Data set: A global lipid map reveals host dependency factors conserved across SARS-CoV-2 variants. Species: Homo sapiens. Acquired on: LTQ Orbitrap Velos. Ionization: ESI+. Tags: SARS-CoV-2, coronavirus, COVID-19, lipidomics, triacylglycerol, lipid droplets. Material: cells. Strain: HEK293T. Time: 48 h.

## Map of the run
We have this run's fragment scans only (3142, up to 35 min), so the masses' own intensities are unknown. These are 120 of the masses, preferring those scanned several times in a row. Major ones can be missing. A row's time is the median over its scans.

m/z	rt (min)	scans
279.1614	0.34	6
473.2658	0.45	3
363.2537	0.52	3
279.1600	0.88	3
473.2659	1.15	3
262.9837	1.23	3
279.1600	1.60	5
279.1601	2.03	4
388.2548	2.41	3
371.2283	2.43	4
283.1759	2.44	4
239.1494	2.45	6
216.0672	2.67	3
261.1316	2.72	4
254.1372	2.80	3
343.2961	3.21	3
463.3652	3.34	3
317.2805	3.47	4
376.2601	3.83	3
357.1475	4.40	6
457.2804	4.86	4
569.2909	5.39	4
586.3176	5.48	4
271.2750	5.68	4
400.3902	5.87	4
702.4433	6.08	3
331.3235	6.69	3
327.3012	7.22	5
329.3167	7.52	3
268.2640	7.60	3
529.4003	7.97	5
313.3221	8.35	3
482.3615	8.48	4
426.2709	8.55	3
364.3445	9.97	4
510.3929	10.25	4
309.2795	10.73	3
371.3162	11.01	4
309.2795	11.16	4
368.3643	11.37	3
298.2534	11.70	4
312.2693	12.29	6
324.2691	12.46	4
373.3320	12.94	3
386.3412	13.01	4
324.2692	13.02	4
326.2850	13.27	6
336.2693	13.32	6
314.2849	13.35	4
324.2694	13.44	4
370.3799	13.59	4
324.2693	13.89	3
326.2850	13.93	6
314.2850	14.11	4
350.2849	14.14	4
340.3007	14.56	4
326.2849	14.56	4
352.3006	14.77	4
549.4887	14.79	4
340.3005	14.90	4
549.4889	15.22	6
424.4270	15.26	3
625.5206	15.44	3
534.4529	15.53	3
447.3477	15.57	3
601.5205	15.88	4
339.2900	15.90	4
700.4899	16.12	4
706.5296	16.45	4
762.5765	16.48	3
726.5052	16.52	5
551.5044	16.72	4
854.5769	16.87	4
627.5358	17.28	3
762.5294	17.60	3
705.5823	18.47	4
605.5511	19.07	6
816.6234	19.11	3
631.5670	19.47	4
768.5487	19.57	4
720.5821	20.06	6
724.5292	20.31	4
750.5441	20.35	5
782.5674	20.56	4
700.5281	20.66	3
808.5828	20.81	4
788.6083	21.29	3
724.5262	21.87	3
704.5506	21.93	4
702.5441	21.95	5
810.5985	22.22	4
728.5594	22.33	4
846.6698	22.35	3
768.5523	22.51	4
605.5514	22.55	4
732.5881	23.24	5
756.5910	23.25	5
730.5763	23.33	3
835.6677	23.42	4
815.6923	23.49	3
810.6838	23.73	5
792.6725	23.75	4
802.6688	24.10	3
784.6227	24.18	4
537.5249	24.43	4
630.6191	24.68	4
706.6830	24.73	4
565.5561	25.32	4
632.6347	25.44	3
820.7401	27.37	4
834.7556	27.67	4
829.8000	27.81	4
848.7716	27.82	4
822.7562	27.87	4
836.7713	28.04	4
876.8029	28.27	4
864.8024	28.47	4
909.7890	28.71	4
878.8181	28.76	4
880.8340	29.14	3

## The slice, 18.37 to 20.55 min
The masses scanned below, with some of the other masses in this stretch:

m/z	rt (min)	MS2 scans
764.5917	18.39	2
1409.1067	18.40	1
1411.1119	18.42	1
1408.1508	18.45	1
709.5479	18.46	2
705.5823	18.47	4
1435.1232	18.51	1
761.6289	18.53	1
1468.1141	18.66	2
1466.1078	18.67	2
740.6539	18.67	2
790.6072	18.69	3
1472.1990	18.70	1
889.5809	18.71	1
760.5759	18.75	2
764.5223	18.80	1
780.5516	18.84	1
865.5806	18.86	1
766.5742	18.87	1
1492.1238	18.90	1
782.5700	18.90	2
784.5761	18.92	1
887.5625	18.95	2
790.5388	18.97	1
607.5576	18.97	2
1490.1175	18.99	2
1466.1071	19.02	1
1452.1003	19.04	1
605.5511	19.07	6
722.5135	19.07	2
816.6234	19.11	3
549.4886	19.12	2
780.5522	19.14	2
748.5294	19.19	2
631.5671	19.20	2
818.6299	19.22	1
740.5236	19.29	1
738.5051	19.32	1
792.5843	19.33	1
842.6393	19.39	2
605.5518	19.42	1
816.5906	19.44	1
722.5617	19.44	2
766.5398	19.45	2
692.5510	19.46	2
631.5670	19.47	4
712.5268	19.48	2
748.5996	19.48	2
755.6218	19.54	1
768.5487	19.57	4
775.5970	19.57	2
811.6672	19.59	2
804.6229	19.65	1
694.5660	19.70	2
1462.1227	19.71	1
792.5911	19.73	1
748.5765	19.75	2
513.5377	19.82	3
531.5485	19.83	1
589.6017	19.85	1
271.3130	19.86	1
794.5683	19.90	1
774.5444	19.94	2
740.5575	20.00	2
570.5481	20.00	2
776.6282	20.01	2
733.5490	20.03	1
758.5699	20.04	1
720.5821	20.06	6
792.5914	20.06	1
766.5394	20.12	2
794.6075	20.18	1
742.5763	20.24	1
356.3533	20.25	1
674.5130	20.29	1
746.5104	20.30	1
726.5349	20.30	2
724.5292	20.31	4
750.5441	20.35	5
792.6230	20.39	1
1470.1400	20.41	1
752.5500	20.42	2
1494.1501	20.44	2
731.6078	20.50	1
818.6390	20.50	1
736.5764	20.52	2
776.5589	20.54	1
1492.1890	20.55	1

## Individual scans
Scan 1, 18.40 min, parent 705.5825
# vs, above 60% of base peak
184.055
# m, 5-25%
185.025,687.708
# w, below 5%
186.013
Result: Ion formula probably C47H77O4+. This scan alone may not settle the call. Much of the strong signal is not assigned to this ion.

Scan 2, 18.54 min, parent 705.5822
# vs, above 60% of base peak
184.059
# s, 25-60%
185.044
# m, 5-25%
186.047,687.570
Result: Ion formula probably C47H77O4+. This scan alone may not settle the call. Much of the strong signal is not assigned to this ion.

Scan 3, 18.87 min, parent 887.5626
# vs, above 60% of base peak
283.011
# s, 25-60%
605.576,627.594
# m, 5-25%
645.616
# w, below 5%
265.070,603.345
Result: Ion formula probably C45H85NaO13P+. This scan alone may not settle the call.

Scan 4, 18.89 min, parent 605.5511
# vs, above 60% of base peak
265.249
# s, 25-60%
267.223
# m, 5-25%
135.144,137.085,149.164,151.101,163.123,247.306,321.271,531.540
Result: Ion formula probably C39H73O4+. Much of the strong signal is not assigned to this ion.

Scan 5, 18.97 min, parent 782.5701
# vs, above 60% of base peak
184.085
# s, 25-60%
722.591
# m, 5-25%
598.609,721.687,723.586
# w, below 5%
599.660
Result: Ion formula probably C44H81NO8P+.

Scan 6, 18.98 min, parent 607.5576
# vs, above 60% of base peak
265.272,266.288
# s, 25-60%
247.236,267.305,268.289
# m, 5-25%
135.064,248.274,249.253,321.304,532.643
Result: Ion formula probably C39H73O4+. The selected precursor is its M+2 isotope peak.

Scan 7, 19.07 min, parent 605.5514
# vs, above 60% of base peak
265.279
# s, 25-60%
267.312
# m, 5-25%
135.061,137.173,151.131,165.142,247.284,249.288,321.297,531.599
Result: Ion formula probably C39H73O4+. Much of the strong signal is not assigned to this ion.

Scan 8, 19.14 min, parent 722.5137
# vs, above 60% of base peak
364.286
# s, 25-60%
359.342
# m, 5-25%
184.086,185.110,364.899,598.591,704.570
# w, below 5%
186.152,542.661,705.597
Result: Ion formula probably C41H73NO7P+. This scan alone may not settle the call.

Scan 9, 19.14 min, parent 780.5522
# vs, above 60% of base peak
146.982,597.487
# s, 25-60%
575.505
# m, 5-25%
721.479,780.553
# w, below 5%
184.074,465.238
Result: Assigned product ions: 721.479 C39H71NaO8P+, 575.505 C37H67O4+, 146.982 C2H5NaO4P+. Likely formula C42H80NO8P ([M+Na]+, ion C42H80NNaO8P+). Likely class: Glycerophospholipids.

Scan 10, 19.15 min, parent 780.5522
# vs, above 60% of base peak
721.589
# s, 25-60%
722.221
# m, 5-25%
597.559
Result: Ion formula probably C42H80NNaO8P+. This scan alone may not settle the call.

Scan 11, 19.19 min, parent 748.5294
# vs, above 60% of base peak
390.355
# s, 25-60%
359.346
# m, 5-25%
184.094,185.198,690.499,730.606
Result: Composition C43H75NO7P+; not identified further. This scan alone may not settle the call.

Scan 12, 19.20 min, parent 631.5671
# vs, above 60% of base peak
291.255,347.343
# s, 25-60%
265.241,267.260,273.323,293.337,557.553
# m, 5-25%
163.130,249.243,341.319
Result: Ion formula probably C41H75O4+. Much of the strong signal is not assigned to this ion.

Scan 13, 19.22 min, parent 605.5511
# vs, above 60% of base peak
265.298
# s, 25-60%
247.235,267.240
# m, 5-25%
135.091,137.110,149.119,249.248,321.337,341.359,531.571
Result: Ion formula probably C39H73O4+. This scan alone may not settle the call. Much of the strong signal is not assigned to this ion.

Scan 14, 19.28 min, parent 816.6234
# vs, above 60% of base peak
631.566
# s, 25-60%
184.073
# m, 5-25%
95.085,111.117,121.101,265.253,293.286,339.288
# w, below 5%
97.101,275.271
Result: Fragments with one fitting formula: 121.101 C9H13+, 111.117 C8H15+, 95.085 C7H11+.

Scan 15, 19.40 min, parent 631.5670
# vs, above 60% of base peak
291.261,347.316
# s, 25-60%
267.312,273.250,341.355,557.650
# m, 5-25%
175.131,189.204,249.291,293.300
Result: Ion formula probably C41H75O4+. Much of the strong signal is not assigned to this ion.

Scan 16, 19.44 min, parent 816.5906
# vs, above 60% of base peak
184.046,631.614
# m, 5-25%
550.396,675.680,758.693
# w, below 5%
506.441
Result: Ion formula probably C48H83NO7P+. This scan alone may not settle the call.

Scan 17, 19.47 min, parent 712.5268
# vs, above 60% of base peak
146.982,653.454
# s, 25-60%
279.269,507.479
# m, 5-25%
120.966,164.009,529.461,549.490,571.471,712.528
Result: Probably PC O-30:1, C38H76NO7P, as [M+Na]+.

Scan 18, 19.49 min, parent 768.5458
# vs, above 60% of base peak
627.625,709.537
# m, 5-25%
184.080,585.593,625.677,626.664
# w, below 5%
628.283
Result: Composition C43H77NO8P+; not identified further. The selected precursor is its M+2 isotope peak.

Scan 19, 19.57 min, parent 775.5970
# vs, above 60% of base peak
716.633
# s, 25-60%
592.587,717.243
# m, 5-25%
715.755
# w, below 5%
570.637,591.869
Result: Ion formula probably C42H84N2O8P+. This scan alone may not settle the call.

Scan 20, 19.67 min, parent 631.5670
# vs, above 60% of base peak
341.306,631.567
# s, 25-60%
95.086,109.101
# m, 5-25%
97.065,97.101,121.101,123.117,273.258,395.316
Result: Assigned ions: 341.306 C21H41O3+, 95.086 C7H11+. Likely formula C41H76O5 ([M+H-H2O]+, ion C41H75O4+). Likely class: Glycerolipids.

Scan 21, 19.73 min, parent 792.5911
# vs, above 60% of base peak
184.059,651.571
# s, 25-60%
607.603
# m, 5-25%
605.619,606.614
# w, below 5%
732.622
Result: Ion formula probably C46H83NO7P+. This scan alone may not settle the call.

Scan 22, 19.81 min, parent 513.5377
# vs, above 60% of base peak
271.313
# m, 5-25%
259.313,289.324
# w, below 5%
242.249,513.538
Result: Likely inorganic or metal-containing ion. This scan alone may not settle the call.

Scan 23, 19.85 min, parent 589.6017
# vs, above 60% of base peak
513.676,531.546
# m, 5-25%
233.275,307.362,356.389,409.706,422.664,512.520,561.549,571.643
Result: Likely inorganic or metal-containing ion.

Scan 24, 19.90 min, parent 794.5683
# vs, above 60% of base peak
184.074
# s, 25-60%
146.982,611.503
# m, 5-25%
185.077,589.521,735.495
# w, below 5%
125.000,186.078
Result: Ion formula probably C43H82NNaO8P+. Likely class: Glycerophospholipids.

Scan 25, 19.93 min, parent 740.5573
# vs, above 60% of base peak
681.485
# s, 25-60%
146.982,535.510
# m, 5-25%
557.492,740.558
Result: A weak lead: PC O-32:1, C40H80NO7P, [M+Na]+.

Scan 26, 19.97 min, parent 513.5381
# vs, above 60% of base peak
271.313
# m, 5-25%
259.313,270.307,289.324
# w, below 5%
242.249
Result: Likely inorganic or metal-containing ion. This scan alone may not settle the call.

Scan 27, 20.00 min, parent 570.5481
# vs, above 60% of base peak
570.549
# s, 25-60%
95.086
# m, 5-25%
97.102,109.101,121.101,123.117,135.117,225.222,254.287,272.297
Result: Fragments with one fitting formula: 135.117 C10H15+, 123.117 C9H15+, 121.101 C9H13+, 109.101 C8H13+, 95.086 C7H11+.

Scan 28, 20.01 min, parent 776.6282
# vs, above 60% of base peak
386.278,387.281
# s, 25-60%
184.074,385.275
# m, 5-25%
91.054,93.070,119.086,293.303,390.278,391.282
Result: Fragments with one fitting formula: 119.086 C9H11+, 93.070 C7H9+, 91.054 C7H7+.

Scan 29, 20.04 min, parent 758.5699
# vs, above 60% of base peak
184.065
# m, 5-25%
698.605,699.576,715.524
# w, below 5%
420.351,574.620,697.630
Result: Ion formula probably C42H81NO8P+. This scan alone may not settle the call.

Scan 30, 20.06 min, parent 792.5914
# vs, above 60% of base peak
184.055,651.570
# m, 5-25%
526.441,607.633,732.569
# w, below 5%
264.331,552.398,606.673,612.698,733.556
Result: Ion formula probably C46H83NO7P+. This scan alone may not settle the call.

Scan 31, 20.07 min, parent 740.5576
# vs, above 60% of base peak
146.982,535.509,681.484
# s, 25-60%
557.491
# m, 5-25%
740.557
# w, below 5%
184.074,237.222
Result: A weak lead: PC O-32:1, C40H80NO7P, [M+Na]+.

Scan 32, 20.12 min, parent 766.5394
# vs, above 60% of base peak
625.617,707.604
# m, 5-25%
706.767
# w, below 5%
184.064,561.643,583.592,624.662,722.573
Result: Ion formula probably C43H77NO8P+. Much of the strong signal is not assigned to this ion.

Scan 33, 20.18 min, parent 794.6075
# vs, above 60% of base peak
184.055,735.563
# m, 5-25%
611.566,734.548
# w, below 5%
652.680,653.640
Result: Ion formula probably C46H85NO7P+. This scan alone may not settle the call.

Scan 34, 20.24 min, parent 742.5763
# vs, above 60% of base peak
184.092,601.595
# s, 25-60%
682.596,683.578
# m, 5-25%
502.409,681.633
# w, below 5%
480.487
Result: Ion formula probably C42H81NO7P+.

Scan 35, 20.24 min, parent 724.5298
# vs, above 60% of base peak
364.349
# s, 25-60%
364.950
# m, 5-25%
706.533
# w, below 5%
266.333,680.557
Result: Composition C41H75NO7P+; not identified further. This scan alone may not settle the call. Much of the strong signal is not assigned to this ion.

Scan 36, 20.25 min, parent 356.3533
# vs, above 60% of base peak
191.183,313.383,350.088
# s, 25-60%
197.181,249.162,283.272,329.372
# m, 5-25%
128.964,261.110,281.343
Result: Ion formula probably C22H46NO2+. Much of the strong signal is not assigned to this ion.

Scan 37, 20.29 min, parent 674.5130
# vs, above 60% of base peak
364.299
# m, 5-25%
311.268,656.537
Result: Ion formula probably C37H73NO7P+. This scan alone may not settle the call.

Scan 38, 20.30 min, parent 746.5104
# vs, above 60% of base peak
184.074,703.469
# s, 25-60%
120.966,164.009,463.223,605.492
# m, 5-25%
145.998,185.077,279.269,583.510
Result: Ion formula probably C41H74NNaO7P+. Likely class: Glycerophospholipids.

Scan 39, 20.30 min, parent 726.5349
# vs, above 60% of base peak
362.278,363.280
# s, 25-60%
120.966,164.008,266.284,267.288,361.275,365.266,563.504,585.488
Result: Ion formula probably C41H75NO7P+. The selected precursor is its M+2 isotope peak.

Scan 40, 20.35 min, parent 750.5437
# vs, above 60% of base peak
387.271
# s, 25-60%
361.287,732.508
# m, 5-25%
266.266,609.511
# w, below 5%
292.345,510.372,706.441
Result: Probably PE 38:4, C43H78NO8P, as [M+H-H2O]+.

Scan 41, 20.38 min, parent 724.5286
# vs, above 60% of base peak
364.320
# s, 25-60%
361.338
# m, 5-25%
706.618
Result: Ion formula probably C41H75NO7P+. This scan alone may not settle the call.

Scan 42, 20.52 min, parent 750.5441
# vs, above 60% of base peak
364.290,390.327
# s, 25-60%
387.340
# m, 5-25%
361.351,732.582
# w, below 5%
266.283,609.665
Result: Ion formula probably C43H77NO7P+. This scan alone may not settle the call.

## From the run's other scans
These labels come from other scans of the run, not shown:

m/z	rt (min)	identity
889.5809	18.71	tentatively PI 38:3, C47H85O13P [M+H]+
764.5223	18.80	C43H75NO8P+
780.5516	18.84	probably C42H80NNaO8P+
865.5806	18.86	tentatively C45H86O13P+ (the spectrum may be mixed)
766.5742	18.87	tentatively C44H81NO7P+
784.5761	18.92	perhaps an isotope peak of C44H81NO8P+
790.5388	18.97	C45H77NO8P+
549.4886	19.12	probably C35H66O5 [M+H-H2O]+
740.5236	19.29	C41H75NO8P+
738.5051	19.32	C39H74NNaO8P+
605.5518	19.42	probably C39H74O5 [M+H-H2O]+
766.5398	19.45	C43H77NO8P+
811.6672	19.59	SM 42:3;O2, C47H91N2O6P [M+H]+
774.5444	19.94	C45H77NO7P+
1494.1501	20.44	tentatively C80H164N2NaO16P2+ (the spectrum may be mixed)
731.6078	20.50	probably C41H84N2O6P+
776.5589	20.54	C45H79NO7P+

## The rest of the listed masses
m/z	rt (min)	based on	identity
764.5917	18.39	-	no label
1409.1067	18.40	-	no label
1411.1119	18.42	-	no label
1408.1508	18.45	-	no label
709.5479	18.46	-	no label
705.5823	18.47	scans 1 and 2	tentatively C47H77O4+ (the spectrum may be mixed)
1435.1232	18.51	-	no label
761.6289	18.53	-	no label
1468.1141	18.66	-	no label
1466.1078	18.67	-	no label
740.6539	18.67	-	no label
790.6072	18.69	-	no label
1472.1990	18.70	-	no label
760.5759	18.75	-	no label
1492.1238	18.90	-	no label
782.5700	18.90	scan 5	tentatively C44H81NO8P+
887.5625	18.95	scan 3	tentatively C45H85NaO13P+
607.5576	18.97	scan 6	perhaps an isotope peak of C39H73O4+
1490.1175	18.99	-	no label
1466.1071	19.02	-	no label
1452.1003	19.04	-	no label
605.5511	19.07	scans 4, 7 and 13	tentatively C39H73O4+ (the spectrum may be mixed)
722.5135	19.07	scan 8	tentatively C41H73NO7P+
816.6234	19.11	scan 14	no label
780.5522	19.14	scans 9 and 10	probably C42H80NO8P [M+Na]+
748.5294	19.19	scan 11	probably C43H75NO7P+
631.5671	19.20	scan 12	tentatively C41H75O4+ (the spectrum may be mixed)
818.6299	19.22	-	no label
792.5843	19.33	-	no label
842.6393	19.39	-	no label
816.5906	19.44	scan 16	tentatively C48H83NO7P+
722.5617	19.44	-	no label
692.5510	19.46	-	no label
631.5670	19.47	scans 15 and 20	probably C41H76O5 [M+H-H2O]+
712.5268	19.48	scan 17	likely PC O-30:1, C38H76NO7P [M+Na]+
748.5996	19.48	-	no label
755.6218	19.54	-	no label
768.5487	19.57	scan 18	perhaps an isotope peak of C43H77NO8P+
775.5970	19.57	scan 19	tentatively C42H84N2O8P+
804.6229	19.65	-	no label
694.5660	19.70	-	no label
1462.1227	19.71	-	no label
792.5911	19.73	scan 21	tentatively C46H83NO7P+
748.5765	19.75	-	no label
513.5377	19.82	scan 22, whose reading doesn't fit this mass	no label
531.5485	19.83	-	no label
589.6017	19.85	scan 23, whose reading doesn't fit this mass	no label
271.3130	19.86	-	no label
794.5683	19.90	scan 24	tentatively C43H82NNaO8P+
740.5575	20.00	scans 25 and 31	tentatively PC O-32:1, C40H80NO7P [M+Na]+
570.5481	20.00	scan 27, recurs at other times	no label (perhaps background, or a peak's tail)
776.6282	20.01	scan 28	no label
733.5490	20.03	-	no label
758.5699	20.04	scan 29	tentatively C42H81NO8P+
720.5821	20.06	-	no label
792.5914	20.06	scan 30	tentatively C46H83NO7P+
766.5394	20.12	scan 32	tentatively C43H77NO8P+ (the spectrum may be mixed)
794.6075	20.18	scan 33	tentatively C46H85NO7P+
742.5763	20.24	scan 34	tentatively C42H81NO7P+
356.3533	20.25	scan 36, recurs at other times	tentatively C22H46NO2+ (the spectrum may be mixed) (perhaps background, or a peak's tail)
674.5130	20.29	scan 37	tentatively C37H73NO7P+
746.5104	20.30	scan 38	tentatively C41H74NNaO7P+
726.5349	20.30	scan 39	perhaps an isotope peak of C41H75NO7P+
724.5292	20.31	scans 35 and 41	probably C41H75NO7P+ (the spectrum may be mixed)
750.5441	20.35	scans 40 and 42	likely PE 38:4, C43H78NO8P [M+H-H2O]+
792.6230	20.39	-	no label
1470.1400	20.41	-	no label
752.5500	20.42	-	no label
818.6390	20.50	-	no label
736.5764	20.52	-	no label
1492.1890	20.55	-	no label